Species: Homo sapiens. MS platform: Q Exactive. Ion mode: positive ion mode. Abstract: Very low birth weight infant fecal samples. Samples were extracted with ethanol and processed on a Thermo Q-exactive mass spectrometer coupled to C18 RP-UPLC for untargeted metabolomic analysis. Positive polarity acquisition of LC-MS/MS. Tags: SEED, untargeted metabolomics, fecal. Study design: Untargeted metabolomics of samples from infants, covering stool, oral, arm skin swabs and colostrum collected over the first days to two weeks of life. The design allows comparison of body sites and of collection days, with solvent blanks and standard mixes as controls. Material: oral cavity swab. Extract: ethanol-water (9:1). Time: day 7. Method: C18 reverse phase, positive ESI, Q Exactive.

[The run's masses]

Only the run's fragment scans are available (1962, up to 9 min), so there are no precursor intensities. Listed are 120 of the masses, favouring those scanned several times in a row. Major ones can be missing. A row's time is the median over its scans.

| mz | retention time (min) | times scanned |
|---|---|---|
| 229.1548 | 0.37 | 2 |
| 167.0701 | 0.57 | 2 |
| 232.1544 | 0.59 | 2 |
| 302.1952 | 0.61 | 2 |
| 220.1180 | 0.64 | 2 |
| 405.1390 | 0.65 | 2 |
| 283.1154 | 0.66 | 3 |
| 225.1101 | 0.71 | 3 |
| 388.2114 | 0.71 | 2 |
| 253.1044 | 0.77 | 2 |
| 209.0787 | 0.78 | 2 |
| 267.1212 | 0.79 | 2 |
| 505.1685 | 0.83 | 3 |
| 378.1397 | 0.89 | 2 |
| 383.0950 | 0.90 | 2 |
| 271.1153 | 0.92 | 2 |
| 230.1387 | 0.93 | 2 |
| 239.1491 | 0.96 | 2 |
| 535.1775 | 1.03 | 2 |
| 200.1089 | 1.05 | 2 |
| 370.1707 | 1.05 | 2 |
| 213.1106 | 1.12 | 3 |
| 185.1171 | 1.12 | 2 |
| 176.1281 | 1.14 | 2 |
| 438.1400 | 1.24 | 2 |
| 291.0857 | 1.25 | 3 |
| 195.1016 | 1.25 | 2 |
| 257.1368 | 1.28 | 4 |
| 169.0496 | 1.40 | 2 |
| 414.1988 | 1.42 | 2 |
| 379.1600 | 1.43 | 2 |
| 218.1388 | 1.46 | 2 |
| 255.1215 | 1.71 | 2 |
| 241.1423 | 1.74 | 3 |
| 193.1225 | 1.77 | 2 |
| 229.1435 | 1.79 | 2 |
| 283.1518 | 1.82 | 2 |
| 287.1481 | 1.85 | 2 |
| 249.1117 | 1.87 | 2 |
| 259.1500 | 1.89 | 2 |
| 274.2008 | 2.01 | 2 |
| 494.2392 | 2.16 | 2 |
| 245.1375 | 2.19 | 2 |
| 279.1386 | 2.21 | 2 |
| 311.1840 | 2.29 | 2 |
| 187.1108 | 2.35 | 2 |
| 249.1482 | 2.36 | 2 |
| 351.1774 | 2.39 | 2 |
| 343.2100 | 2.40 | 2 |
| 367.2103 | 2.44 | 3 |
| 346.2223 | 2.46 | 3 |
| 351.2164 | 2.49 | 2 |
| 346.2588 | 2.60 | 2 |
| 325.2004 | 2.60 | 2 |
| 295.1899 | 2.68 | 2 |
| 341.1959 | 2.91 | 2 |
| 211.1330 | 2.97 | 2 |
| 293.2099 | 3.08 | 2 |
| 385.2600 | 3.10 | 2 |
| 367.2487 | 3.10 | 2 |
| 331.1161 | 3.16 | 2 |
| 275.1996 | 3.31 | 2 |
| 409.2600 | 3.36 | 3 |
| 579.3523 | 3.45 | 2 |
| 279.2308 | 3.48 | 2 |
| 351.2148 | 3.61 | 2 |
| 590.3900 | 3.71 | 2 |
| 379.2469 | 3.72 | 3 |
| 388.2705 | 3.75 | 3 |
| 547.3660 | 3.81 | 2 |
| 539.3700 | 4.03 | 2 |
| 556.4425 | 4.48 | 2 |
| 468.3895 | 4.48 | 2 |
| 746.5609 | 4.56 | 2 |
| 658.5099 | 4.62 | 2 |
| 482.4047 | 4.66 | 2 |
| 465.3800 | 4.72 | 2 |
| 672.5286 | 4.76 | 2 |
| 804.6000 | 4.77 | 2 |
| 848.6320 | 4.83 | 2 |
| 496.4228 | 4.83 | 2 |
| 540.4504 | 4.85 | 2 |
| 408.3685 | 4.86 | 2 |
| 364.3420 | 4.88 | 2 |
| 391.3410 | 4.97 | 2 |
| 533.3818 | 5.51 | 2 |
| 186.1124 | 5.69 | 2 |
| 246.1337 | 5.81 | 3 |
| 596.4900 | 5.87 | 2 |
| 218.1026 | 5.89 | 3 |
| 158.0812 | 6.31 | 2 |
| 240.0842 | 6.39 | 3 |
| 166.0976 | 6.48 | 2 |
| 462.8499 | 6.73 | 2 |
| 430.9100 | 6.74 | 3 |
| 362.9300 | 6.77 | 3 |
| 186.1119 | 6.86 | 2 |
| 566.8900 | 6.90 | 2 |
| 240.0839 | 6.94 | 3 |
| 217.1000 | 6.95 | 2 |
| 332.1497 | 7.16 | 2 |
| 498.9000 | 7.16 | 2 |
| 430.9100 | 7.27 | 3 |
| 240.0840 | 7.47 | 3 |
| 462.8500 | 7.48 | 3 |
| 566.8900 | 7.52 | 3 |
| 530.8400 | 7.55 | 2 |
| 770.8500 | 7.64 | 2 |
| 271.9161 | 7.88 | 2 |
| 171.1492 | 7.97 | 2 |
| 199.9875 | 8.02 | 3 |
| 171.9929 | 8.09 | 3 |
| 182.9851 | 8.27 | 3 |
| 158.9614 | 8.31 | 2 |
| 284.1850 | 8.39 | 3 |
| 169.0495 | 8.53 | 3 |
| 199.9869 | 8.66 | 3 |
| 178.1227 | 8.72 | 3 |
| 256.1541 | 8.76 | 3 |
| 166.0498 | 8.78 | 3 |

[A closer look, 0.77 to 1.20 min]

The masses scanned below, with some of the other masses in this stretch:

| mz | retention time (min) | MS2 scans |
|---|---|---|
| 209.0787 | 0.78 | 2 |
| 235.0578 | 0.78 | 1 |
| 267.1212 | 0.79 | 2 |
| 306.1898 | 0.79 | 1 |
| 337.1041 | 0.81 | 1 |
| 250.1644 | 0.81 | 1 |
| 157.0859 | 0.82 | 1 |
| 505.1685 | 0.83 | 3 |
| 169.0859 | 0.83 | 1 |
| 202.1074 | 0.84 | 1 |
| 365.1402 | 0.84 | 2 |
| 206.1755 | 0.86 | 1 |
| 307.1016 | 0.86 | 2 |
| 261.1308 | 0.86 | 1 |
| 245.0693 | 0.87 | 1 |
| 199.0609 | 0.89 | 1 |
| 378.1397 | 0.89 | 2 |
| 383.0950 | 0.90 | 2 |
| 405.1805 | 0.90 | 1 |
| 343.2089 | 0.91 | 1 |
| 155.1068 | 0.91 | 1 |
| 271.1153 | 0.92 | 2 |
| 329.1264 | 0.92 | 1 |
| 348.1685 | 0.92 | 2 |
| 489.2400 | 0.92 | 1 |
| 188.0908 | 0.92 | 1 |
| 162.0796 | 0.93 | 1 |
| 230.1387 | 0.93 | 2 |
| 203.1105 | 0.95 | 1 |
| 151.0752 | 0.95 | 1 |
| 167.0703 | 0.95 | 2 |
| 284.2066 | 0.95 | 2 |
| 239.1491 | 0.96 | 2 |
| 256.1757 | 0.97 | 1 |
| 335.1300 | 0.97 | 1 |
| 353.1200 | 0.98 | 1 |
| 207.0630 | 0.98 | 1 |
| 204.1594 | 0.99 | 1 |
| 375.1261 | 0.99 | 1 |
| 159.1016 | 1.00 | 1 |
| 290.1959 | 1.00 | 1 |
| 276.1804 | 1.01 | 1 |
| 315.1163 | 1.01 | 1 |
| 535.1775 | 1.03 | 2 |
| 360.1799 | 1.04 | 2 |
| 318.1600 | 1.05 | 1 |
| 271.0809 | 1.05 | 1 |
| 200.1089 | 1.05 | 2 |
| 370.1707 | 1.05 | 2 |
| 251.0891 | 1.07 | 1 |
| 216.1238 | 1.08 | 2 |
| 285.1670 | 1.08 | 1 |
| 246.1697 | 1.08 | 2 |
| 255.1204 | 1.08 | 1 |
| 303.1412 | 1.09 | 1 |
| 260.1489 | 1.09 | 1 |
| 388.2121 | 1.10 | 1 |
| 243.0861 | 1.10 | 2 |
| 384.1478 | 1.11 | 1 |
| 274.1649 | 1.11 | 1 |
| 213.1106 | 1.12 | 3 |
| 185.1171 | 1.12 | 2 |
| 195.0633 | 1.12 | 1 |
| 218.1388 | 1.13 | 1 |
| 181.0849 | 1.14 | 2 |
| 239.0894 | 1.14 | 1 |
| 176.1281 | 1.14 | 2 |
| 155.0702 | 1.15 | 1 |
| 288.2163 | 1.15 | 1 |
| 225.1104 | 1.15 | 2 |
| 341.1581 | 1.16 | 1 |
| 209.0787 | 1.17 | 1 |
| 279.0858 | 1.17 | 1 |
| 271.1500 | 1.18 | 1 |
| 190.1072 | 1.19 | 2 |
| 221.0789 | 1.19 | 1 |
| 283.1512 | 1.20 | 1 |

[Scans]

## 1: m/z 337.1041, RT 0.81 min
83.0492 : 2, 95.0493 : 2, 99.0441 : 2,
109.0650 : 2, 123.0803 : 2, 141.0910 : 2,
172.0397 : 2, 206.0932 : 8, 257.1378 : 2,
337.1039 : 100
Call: Best ion formula, uncertain: C18H18NaO5+. This scan alone may not settle the call. Confidence 0.66.
Annotated peaks:
m/z 337.1039 C18H18NaO5+ precursor
m/z 206.0932 C12H14O3+•
m/z 141.0910 C8H13O2+ loss of C10H5NaO3
m/z 109.0650 C7H9O+
m/z 99.0441 C5H7O2+
m/z 95.0493 C6H7O+
m/z 83.0492 C5H7O+

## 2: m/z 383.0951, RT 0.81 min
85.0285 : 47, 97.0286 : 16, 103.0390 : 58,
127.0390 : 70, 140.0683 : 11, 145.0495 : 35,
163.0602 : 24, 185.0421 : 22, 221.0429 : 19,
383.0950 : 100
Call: Ion C15H20NaO10+, likely [M+Na]+ of C15H20O10; structure open. Confidence 0.73.
Annotated peaks:
m/z 383.0950 C15H20NaO10+ precursor
m/z 221.0429 C9H10NaO5+ loss of C6H10O5
m/z 185.0421 C6H10NaO5+ loss of C9H10O5
m/z 163.0602 C6H11O5+
m/z 145.0495 C6H9O4+
m/z 127.0390 C6H7O3+
m/z 103.0390 C4H7O3+
m/z 97.0286 C5H5O2+
m/z 85.0285 C4H5O2+

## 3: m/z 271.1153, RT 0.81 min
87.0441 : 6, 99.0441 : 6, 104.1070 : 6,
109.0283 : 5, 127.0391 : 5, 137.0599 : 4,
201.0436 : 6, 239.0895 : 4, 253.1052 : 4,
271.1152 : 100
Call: Ion C11H20NaO6+, likely [M+Na]+ of C11H20O6; structure open. This scan alone may not settle the call. Confidence 0.84.
Annotated peaks:
m/z 271.1152 C11H20NaO6+ precursor
m/z 253.1052 C11H18NaO5+ loss of H2O
m/z 239.0895 C10H16NaO5+ loss of CH4O
m/z 137.0599 C8H9O2+
m/z 127.0391 C6H7O3+
m/z 109.0283 C6H5O2+
m/z 99.0441 C5H7O2+ loss of C6H13NaO4
m/z 87.0441 C4H7O2+ loss of C7H13NaO4

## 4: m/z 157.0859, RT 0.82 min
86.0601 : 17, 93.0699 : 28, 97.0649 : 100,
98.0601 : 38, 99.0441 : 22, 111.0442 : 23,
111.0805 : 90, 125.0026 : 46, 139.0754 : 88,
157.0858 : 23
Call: Ion C8H13O3+, likely [M+H]+ of C8H12O3; structure open. Confidence 0.86.
Chance of each structure for C8H12O3 [M+H]+:
14% 6-(2-oxopropyl)oxan-2-one, CC(=O)CC1CCCC(=O)O1
8% 5-butanoyloxolan-2-one, CCCC(=O)C1CCC(=O)O1
4% 3-(3-oxobutyl)oxolan-2-one, CC(=O)CCC1CCOC1=O
74% none of these
Annotated peaks:
m/z 157.0858 C8H13O3+ precursor
m/z 139.0754 C8H11O2+ loss of H2O
m/z 111.0805 C7H11O+ loss of CH2O2
m/z 111.0442 C6H7O2+ loss of C2H6O
m/z 99.0441 C5H7O2+ loss of C3H6O
m/z 97.0649 C6H9O+ loss of C2H4O2
m/z 93.0699 C7H9+ loss of CH2O2 + H2O

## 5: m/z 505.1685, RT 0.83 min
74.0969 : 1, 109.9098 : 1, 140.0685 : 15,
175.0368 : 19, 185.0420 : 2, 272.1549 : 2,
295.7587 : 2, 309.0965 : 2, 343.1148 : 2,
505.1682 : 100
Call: Ion C23H30NaO11+, likely [M+Na]+ of C23H30O11; structure open. Confidence 0.86.
Chance of each structure for C23H30O11 [M+Na]+:
15% COc1cc(C(CO)C(O)c2ccc(OC3OC(CO)C(O)C(O)C3O)c(OC)c2)ccc1O
85% none of these
Annotated peaks:
m/z 505.1682 C23H30NaO11+ precursor
m/z 343.1148 C17H20NaO6+ loss of C6H10O5
m/z 185.0420 C6H10NaO5+
m/z 175.0368 C8H8NaO3+

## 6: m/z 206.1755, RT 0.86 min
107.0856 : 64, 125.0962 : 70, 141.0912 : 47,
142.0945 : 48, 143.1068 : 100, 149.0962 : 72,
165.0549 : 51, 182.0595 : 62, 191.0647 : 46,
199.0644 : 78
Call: Ion C10H24NO3+, likely [M+NH4]+ of C10H20O3; structure open. Much of the strong signal is not assigned to this ion.

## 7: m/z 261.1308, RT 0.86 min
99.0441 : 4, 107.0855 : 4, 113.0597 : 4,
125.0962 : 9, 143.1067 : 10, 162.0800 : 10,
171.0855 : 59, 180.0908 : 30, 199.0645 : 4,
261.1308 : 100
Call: The ion is C10H22NaO6+. This ion alone may not settle the call.

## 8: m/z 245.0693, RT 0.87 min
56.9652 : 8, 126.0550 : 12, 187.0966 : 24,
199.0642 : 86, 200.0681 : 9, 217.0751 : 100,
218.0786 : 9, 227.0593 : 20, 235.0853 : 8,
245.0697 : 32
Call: Precursor loses H2O to 227.0593, CO to 217.0751, CH2O2 to 199.0642. Formula: undetermined. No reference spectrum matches.

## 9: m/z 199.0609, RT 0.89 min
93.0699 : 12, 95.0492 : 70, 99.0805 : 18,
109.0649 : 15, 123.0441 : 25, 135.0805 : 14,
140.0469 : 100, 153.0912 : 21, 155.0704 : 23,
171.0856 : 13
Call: [M+H]+ of C9H10O5; a weak lead is Syringic acid, COc1cc(C(=O)O)cc(OC)c1O or something close to it. Confidence 0.53.
Chance of each structure for C9H10O5 [M+H]+:
26% Syringic acid, COc1cc(C(=O)O)cc(OC)c1O
16% 3-Hydroxy-4,5-dimethoxybenzoic acid, COc1cc(C(=O)O)cc(O)c1OC
58% none of these
Annotated peaks:
m/z 155.0704 C8H11O3+ loss of CO2
m/z 140.0469 C7H8O3+•
m/z 123.0441 C7H7O2+ loss of C2H4O3
m/z 109.0649 C7H9O+ loss of C2H2O4
m/z 99.0805 C6H11O+ loss of C3O4
m/z 95.0492 C6H7O+ loss of C3H4O4
m/z 93.0699 C7H9+ loss of C2H2O5

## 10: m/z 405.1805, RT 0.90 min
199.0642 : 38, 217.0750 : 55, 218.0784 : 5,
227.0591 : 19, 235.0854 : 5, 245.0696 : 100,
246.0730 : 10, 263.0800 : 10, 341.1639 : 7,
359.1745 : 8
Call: Formula candidates: C16H29N4O6S+, score 0.14. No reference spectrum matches.

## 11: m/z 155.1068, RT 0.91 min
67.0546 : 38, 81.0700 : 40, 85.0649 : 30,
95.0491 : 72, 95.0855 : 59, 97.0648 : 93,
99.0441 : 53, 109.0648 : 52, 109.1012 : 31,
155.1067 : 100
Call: Ion C9H15O2+, likely [M+H]+ of C9H14O2; structure open. Confidence 0.81.
Annotated peaks:
m/z 155.1067 C9H15O2+ precursor
m/z 109.1012 C8H13+ loss of CH2O2
m/z 109.0648 C7H9O+ loss of C2H6O
m/z 99.0441 C5H7O2+ loss of C4H8
m/z 97.0648 C6H9O+ loss of C3H6O
m/z 95.0855 C7H11+ loss of C2H4O2
m/z 95.0491 C6H7O+ loss of C3H8O
m/z 85.0649 C5H9O+ loss of C4H6O
m/z 81.0700 C6H9+ loss of C3H6O2
m/z 67.0546 C5H7+ loss of C4H8O2

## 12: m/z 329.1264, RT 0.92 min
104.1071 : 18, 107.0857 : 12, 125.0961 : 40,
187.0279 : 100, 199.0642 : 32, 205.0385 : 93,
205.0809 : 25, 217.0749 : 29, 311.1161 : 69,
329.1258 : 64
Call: Precursor loses H2O to 311.1161. By mass alone: 107.0857 C8H11+, 104.1071 C5H14NO+. Often a marker: 104.1071 (choline); isomers are possible. Formula: undetermined. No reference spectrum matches.

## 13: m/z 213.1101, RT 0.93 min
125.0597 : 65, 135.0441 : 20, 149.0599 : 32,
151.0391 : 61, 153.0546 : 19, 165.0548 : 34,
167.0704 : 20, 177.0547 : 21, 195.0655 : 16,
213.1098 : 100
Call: Best ion formula, uncertain: C9H18NaO4+. The call may need more than this one scan.

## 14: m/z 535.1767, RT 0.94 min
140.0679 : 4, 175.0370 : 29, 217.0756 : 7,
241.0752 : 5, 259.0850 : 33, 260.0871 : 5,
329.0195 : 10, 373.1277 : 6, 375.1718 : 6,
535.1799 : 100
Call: Ion C25H26F3N4O6+, likely [M+H]+ of C25H25F3N4O6; structure open. This scan alone may not settle the call. Confidence 0.76.
Chance of each structure for C25H25F3N4O6 [M+H]+:
45% O=[N+]([O-])c1cn2c(n1)OC(COc1ccc(N3CCC(OCc4ccc(OC(F)(F)F)cc4)CC3)cc1)C2
55% none of these
Annotated peaks:
m/z 535.1799 C25H26F3N4O6+ precursor
m/z 373.1277 C19H16F3N4O+ loss of C6H10O5
m/z 140.0679 C5H9F3N+

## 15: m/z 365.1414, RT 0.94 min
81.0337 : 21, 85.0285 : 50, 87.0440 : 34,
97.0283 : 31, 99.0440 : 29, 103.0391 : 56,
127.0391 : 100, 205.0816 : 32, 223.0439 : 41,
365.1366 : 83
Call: By mass alone: 103.0391 C4H7O3+, 87.0440 C4H7O2+, 85.0285 C4H5O2+. Formula candidates: C13H26NaO10+, score 0.12. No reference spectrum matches.

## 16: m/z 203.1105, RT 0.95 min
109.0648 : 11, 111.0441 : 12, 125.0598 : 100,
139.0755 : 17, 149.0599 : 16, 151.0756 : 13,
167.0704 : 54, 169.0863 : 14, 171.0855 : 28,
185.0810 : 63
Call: The ion is C9H16NO4+. The selected precursor is its M+1 isotope peak. Confidence 0.94.

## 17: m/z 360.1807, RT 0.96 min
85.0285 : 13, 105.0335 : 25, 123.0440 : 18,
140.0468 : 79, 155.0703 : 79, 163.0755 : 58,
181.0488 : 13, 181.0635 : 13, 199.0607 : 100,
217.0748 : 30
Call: Best ion formula, uncertain: C20H26NO5+. Confidence 0.81.
Chance of each structure for C20H22O5 [M+NH4]+:
30% Di(propylene glycol) dibenzoate, CC(COCC(C)OC(=O)c1ccccc1)OC(=O)c1ccccc1
10% 2-(2-benzoyloxypropoxy)propyl benzoate, CC(COC(=O)c1ccccc1)OCC(C)OC(=O)c1ccccc1
9% 3-(3-benzoyloxypropoxy)propyl benzoate, O=C(OCCCOCCCOC(=O)c1ccccc1)c1ccccc1
4% 2-(1-benzoyloxypropan-2-yloxy)propyl benzoate, CC(COC(=O)c1ccccc1)OC(C)COC(=O)c1ccccc1
47% none of these
Annotated peaks:
m/z 199.0607 C9H11O5+ loss of C11H15N
m/z 181.0488 C9H9O4+ loss of C11H17NO
m/z 163.0755 C10H11O2+ loss of C10H15NO3
m/z 155.0703 C8H11O3+
m/z 140.0468 C7H8O3+•
m/z 123.0440 C7H7O2+
m/z 105.0335 C7H5O+
m/z 85.0285 C4H5O2+

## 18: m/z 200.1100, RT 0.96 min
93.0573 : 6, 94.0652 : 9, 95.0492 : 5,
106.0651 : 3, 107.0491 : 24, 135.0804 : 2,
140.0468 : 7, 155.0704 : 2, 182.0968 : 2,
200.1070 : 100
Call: Formula candidates: C10H18NOS+, score 0.77. If C10H18NOS+: assigned product ions: 107.0491 C7H7O+, 106.0651 C7H8N+, 95.0492 C6H7O+, 94.0652 C6H8N+. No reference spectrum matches.

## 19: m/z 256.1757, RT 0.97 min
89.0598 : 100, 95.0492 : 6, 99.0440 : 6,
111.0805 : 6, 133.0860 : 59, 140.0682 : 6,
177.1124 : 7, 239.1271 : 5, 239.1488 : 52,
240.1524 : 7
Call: Likely pentaethylene glycol, OCCOCCOCCOCCOCCO (C10H22O6, [M+NH4]+). Confidence 0.87. Likely class: Organooxygen compounds.
Chance of each structure for C10H22O6 [M+NH4]+:
87% pentaethylene glycol, OCCOCCOCCOCCOCCO
13% none of these
Annotated peaks:
m/z 239.1488 C10H23O6+ loss of NH3
m/z 177.1124 C8H17O4+ (piece *CCOCCOCCOCCO)
m/z 111.0805 C7H11O+
m/z 99.0440 C5H7O2+
m/z 95.0492 C6H7O+
m/z 89.0598 C4H9O2+ (piece *CCOCCO)

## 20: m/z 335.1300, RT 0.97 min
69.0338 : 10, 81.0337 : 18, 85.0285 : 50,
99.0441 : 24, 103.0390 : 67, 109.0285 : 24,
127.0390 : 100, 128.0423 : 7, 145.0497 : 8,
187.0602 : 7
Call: By mass alone: 103.0390 C4H7O3+, 85.0285 C4H5O2+. Formula: undetermined. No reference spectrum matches.

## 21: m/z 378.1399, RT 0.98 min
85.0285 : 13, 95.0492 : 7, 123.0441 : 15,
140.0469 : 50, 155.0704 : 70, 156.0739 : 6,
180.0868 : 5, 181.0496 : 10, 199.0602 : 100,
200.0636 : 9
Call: Elutes with scan 2, and together they fit one molecule, C15H20O10, as [M+Na]+ there and [M+NH4]+ here. Glucosyringic acid, COc1cc(C(=O)O)cc(OC)c1OC1OC(CO)C(O)C(O)C1O or a close isomer (C15H20O10, [M+NH4]+). Confidence 0.94.
Chance of each structure for C15H20O10 [M+NH4]+:
40% Glucosyringic acid, COc1cc(C(=O)O)cc(OC)c1OC1OC(CO)C(O)C(O)C1O
12% Benzoic acid + 1O, 2MeO, O-Hex, COc1cc(C(=O)OC2OC(CO)C(O)C(O)C2O)cc(OC)c1O
48% none of these
Annotated peaks:
m/z 199.0602 C9H11O5+ loss of C6H13NO5
m/z 181.0496 C9H9O4+ loss of C6H15NO6
m/z 180.0868 C6H14NO5+ loss of C9H10O5
m/z 155.0704 C8H11O3+
m/z 140.0469 C7H8O3+•
m/z 123.0441 C7H7O2+
m/z 95.0492 C6H7O+
m/z 85.0285 C4H5O2+

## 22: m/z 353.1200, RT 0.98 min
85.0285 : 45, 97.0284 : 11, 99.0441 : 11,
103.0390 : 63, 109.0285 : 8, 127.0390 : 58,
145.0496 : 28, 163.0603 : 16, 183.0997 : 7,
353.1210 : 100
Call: Ion C15H22NaO8+, likely [M+Na]+ of C15H22O8; structure open. This scan alone may not settle the call. Confidence 0.88.
Annotated peaks:
m/z 353.1210 C15H22NaO8+ precursor
m/z 183.0997 C8H16NaO3+ loss of C7H6O5
m/z 163.0603 C6H11O5+ loss of C9H11NaO3
m/z 145.0496 C6H9O4+
m/z 127.0390 C6H7O3+
m/z 109.0285 C6H5O2+
m/z 103.0390 C4H7O3+
m/z 99.0441 C5H7O2+
m/z 97.0284 C5H5O2+
m/z 85.0285 C4H5O2+

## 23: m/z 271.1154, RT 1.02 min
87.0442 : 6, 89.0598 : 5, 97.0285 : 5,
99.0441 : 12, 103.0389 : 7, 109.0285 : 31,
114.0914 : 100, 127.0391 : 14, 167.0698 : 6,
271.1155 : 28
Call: Best ion formula, uncertain: C11H20NaO6+. This scan alone may not settle the call.

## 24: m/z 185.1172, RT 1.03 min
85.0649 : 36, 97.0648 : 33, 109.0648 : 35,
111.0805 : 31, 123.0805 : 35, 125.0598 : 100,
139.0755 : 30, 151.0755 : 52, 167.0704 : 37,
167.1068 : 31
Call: Ion C10H17O3+, likely [M+H]+ of C10H16O3; structure open. Confidence 0.90.
Annotated peaks:
m/z 167.1068 C10H15O2+ loss of H2O
m/z 151.0755 C9H11O2+
m/z 139.0755 C8H11O2+ loss of C2H6O
m/z 125.0598 C7H9O2+ loss of C3H8O
m/z 111.0805 C7H11O+ loss of C3H6O2
m/z 109.0648 C7H9O+ loss of C3H8O2
m/z 97.0648 C6H9O+ loss of C4H8O2
m/z 85.0649 C5H9O+ loss of C5H8O2

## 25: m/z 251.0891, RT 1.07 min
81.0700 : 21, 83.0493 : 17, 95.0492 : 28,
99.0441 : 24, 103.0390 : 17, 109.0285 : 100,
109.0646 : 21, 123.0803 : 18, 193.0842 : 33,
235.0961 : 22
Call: Ion C11H16NaO5+, likely [M+Na]+ of C11H16O5; structure open. This ion alone may not settle the call. Confidence 0.78.
Annotated peaks:
m/z 193.0842 C9H14NaO3+ loss of C2H2O2
m/z 109.0646 C7H9O+ loss of C4H7NaO4
m/z 109.0285 C6H5O2+ loss of C5H11NaO3
m/z 103.0390 C4H7O3+ loss of C7H9NaO2
m/z 99.0441 C5H7O2+ loss of C6H9NaO3
m/z 95.0492 C6H7O+ loss of C5H9NaO4
m/z 83.0493 C5H7O+ loss of C6H9NaO4
m/z 81.0700 C6H9+ loss of C5H7NaO5

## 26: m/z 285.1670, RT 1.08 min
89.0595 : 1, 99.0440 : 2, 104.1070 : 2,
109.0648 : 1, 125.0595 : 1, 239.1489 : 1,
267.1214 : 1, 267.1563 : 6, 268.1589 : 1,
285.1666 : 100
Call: Precursor loses H2O to 267.1563. By mass alone: 104.1070 C5H14NO+, 89.0595 C4H9O2+. Often a marker: 104.1070 (choline), 89.0595 (polyethylene glycol unit); isomers are possible. Formula candidates: C10H25N2O7+, score 0.36. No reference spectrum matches.

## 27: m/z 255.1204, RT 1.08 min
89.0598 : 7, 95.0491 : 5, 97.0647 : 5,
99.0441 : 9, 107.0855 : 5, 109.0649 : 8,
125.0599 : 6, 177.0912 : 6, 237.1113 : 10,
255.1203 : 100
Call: Ion C11H20NaO5+, likely [M+Na]+ of C11H20O5; structure open. This scan alone may not settle the call. Confidence 0.75.
Annotated peaks:
m/z 255.1203 C11H20NaO5+ precursor
m/z 237.1113 C11H18NaO4+ loss of H2O
m/z 177.0912 C11H13O2+
m/z 125.0599 C7H9O2+
m/z 109.0649 C7H9O+
m/z 107.0855 C8H11+
m/z 99.0441 C5H7O2+ loss of C6H13NaO3
m/z 97.0647 C6H9O+ loss of C5H11NaO4
m/z 95.0491 C6H7O+
m/z 89.0598 C4H9O2+ loss of C7H11NaO3

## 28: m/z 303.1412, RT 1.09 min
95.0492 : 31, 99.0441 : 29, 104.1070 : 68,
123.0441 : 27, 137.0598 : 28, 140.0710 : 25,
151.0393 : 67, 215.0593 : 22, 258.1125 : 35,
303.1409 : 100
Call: By mass alone: 140.0710 C7H10NO2+, 104.1070 C5H14NO+. Often a marker: 104.1070 (choline); isomers are possible. Formula: undetermined. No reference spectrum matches.

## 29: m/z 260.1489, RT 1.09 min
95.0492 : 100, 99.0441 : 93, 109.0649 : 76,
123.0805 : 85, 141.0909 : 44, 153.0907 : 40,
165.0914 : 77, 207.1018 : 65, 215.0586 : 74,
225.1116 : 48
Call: Ion C12H22NO5+, likely [M+NH4]+ of C12H18O5; structure open. Confidence 0.88.
Annotated peaks:
m/z 225.1116 C12H17O4+ loss of H2O + NH3
m/z 207.1018 C12H15O3+ loss of 2 H2O + NH3
m/z 165.0914 C10H13O2+
m/z 153.0907 C9H13O2+ loss of C3H9NO3
m/z 141.0909 C8H13O2+ loss of C4H9NO3
m/z 109.0649 C7H9O+ loss of C5H13NO4
m/z 99.0441 C5H7O2+ loss of C7H15NO3
m/z 95.0492 C6H7O+ loss of C6H15NO4

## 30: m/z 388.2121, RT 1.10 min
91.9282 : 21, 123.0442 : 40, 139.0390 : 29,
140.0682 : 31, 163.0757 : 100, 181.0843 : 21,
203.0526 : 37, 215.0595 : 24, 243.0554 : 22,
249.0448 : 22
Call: Best ion formula, uncertain: C22H30NO5+.

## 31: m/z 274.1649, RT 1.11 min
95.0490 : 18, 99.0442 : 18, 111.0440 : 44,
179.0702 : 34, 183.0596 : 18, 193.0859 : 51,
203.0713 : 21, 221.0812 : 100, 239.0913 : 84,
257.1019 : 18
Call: Best ion formula, uncertain: C13H24NO5+. This scan alone may not settle the call. Confidence 0.69.
Annotated peaks:
m/z 193.0859 C11H13O3+
m/z 179.0702 C10H11O3+
m/z 111.0440 C6H7O2+ loss of C7H17NO3
m/z 99.0442 C5H7O2+ loss of C8H17NO3
m/z 95.0490 C6H7O+ loss of C7H17NO4

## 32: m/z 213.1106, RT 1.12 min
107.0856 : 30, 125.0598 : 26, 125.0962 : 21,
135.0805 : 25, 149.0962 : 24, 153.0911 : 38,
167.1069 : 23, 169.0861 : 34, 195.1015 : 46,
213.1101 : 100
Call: Formula candidates: C11H17O4+, score 0.88. If C11H17O4+: fragments: 195.1015 C11H15O3+, 169.0861 C9H13O3+, 167.1069 C10H15O2+, 153.0911 C9H13O2+, 149.0962 C10H13O+, 125.0598 C7H9O2+, 107.0856 C8H11+. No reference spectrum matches.

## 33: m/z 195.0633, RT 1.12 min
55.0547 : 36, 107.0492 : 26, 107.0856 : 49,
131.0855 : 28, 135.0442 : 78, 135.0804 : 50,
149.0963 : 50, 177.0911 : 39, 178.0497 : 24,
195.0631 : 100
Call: Best ion formula, uncertain: C8H12NaO4+. This scan alone may not settle the call. Confidence 0.77.
Annotated peaks:
m/z 195.0631 C8H12NaO4+ precursor
m/z 135.0442 C8H7O2+
m/z 107.0492 C7H7O+
m/z 55.0547 C4H7+ loss of C4H5NaO4

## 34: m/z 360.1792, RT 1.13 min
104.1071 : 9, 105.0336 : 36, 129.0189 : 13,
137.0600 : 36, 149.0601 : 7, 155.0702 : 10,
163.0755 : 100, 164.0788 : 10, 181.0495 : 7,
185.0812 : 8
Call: Ion C20H26NO5+, likely [M+NH4]+ of C20H22O5; structure open. Confidence 0.89.
Annotated peaks:
m/z 185.0812 C9H13O4+ loss of C11H13NO
m/z 181.0495 C9H9O4+ loss of C11H17NO
m/z 163.0755 C10H11O2+ loss of C10H15NO3
m/z 155.0702 C8H11O3+
m/z 149.0601 C9H9O2+
m/z 137.0600 C8H9O2+
m/z 129.0189 C5H5O4+
m/z 105.0336 C7H5O+

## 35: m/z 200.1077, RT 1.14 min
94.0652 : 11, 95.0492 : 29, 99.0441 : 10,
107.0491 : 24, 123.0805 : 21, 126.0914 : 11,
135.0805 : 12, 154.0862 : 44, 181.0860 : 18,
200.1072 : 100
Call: Ion C13H14NO+, likely [M+H]+ of C13H13NO; structure open. Confidence 0.93.
Annotated peaks:
m/z 200.1072 C13H14NO+ precursor
m/z 107.0491 C7H7O+ loss of C6H7N
m/z 95.0492 C6H7O+ loss of C7H7N
m/z 94.0652 C6H8N+ loss of C7H6O

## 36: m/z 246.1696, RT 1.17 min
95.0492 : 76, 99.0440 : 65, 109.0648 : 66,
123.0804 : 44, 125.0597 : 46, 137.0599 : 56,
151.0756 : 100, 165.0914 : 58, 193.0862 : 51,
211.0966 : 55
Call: Ion C12H24NO4+, likely [M+NH4]+ of C12H20O4; structure open. Confidence 0.78.
Annotated peaks:
m/z 165.0914 C10H13O2+
m/z 151.0756 C9H11O2+
m/z 125.0597 C7H9O2+
m/z 109.0648 C7H9O+
m/z 99.0440 C5H7O2+ loss of C7H17NO2
m/z 95.0492 C6H7O+

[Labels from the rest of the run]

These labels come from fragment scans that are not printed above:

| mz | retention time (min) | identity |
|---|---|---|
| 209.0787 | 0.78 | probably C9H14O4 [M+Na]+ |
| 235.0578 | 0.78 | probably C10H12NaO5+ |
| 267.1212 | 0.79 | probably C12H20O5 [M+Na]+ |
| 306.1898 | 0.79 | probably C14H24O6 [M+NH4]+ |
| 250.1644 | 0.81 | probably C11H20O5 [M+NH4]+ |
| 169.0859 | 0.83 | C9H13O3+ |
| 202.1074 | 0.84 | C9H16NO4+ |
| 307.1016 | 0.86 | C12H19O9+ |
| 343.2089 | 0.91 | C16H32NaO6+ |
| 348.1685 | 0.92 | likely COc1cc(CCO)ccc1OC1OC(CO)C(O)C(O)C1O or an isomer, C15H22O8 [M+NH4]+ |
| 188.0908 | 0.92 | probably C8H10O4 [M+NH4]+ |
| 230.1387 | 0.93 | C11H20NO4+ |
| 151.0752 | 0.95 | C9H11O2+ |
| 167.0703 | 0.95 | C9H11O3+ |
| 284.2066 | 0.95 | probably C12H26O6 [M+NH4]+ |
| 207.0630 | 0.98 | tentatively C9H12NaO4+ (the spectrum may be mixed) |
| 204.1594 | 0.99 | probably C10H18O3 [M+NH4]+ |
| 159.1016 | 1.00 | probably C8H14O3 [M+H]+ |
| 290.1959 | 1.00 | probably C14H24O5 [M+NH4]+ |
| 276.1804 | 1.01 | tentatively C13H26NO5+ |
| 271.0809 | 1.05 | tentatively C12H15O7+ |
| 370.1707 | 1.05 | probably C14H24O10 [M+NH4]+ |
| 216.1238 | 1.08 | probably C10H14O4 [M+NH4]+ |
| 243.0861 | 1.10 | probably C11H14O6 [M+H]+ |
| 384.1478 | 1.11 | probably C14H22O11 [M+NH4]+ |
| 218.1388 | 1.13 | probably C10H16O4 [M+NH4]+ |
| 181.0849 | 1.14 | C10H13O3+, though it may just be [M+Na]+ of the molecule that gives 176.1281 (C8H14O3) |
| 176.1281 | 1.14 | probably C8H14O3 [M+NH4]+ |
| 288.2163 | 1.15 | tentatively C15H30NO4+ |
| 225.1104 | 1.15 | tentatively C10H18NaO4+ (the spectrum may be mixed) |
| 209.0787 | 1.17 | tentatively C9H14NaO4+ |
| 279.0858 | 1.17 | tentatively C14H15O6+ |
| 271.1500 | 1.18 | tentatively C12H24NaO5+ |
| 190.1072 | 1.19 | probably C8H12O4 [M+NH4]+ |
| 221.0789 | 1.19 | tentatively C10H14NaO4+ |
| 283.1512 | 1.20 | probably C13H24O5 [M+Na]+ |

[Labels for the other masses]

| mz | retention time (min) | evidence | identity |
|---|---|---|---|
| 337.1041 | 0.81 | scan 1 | tentatively C18H18NaO5+ |
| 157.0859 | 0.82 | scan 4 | probably C8H12O3 [M+H]+ |
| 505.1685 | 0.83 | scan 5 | probably C23H30O11 [M+Na]+ |
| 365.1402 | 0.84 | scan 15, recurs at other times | not assigned (perhaps background, or a peak's tail) |
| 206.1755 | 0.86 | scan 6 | probably C10H20O3 [M+NH4]+ (the spectrum may be mixed) |
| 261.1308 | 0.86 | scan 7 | probably C10H22NaO6+ |
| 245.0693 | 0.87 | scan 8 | not assigned |
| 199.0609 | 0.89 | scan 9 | tentatively Syringic acid or an isomer, C9H10O5 [M+H]+ |
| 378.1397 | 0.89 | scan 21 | Glucosyringic acid or an isomer, C15H20O10 [M+NH4]+ |
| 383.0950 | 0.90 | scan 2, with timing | probably [M+Na]+ of the molecule that gives 378.1397 (Glucosyringic acid or an isomer) |
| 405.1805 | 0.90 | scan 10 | not assigned |
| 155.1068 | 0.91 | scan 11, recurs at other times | probably C9H14O2 [M+H]+ (perhaps background, or a peak's tail) |
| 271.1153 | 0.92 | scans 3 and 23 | probably C11H20O6 [M+Na]+ |
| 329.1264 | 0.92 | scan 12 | not assigned |
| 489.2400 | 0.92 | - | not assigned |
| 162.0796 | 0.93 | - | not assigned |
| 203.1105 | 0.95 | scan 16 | perhaps an isotope peak of C9H16NO4+ |
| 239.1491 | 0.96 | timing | probably [M+H]+ of the molecule that gives 256.1757 (likely pentaethylene glycol), usually a lab contaminant |
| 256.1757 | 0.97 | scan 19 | likely pentaethylene glycol, C10H22O6 [M+NH4]+, usually a lab contaminant |
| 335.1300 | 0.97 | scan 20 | not assigned |
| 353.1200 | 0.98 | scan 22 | probably C15H22O8 [M+Na]+ |
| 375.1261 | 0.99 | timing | probably [M+Na]+ of the molecule that gives 370.1707 (C14H24O10) |
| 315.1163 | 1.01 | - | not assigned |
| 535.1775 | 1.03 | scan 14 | probably C25H25F3N4O6 [M+H]+ |
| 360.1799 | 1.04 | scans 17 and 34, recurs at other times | probably C20H22O5 [M+NH4]+ (perhaps background, or a peak's tail) |
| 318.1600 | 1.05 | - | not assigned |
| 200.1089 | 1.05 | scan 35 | probably C13H13NO [M+H]+ |
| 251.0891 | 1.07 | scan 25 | probably C11H16O5 [M+Na]+ |
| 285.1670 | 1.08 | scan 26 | not assigned |
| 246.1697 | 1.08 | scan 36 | probably C12H20O4 [M+NH4]+ |
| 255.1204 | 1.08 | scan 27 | probably C11H20O5 [M+Na]+ |
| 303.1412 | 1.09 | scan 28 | not assigned |
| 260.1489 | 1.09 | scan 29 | probably C12H18O5 [M+NH4]+ |
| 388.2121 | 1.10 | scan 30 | tentatively C22H30NO5+ |
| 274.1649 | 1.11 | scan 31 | tentatively C13H24NO5+ |
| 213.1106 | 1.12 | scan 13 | tentatively C9H18NaO4+ |
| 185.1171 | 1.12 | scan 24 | probably C10H16O3 [M+H]+ |
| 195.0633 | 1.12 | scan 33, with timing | probably [M+Na]+ of the molecule that gives 190.1072 (C8H12O4) |
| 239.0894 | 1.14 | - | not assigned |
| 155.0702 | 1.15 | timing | probably [M+H-H2O]+ of the molecule that gives 190.1072 (C8H12O4) |
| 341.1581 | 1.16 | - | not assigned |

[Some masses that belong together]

- At 0.89 min, 2 masses probably come from one molecule, Glucosyringic acid or an isomer (C15H20O10): 378.1397 [M+NH4]+ and 383.0950 [M+Na]+.
- At 0.97 min, 2 masses probably come from one molecule, likely pentaethylene glycol (C10H22O6), usually a lab contaminant: 256.1757 [M+NH4]+ and 239.1491 [M+H]+.
- At 1.05 min, 2 masses probably come from one molecule, C14H24O10: 370.1707 [M+NH4]+ and 375.1261 [M+Na]+.
- At 1.19 min, 3 masses probably come from one molecule, C8H12O4: 190.1072 [M+NH4]+, 195.0633 [M+Na]+ and 155.0702 [M+H-H2O]+.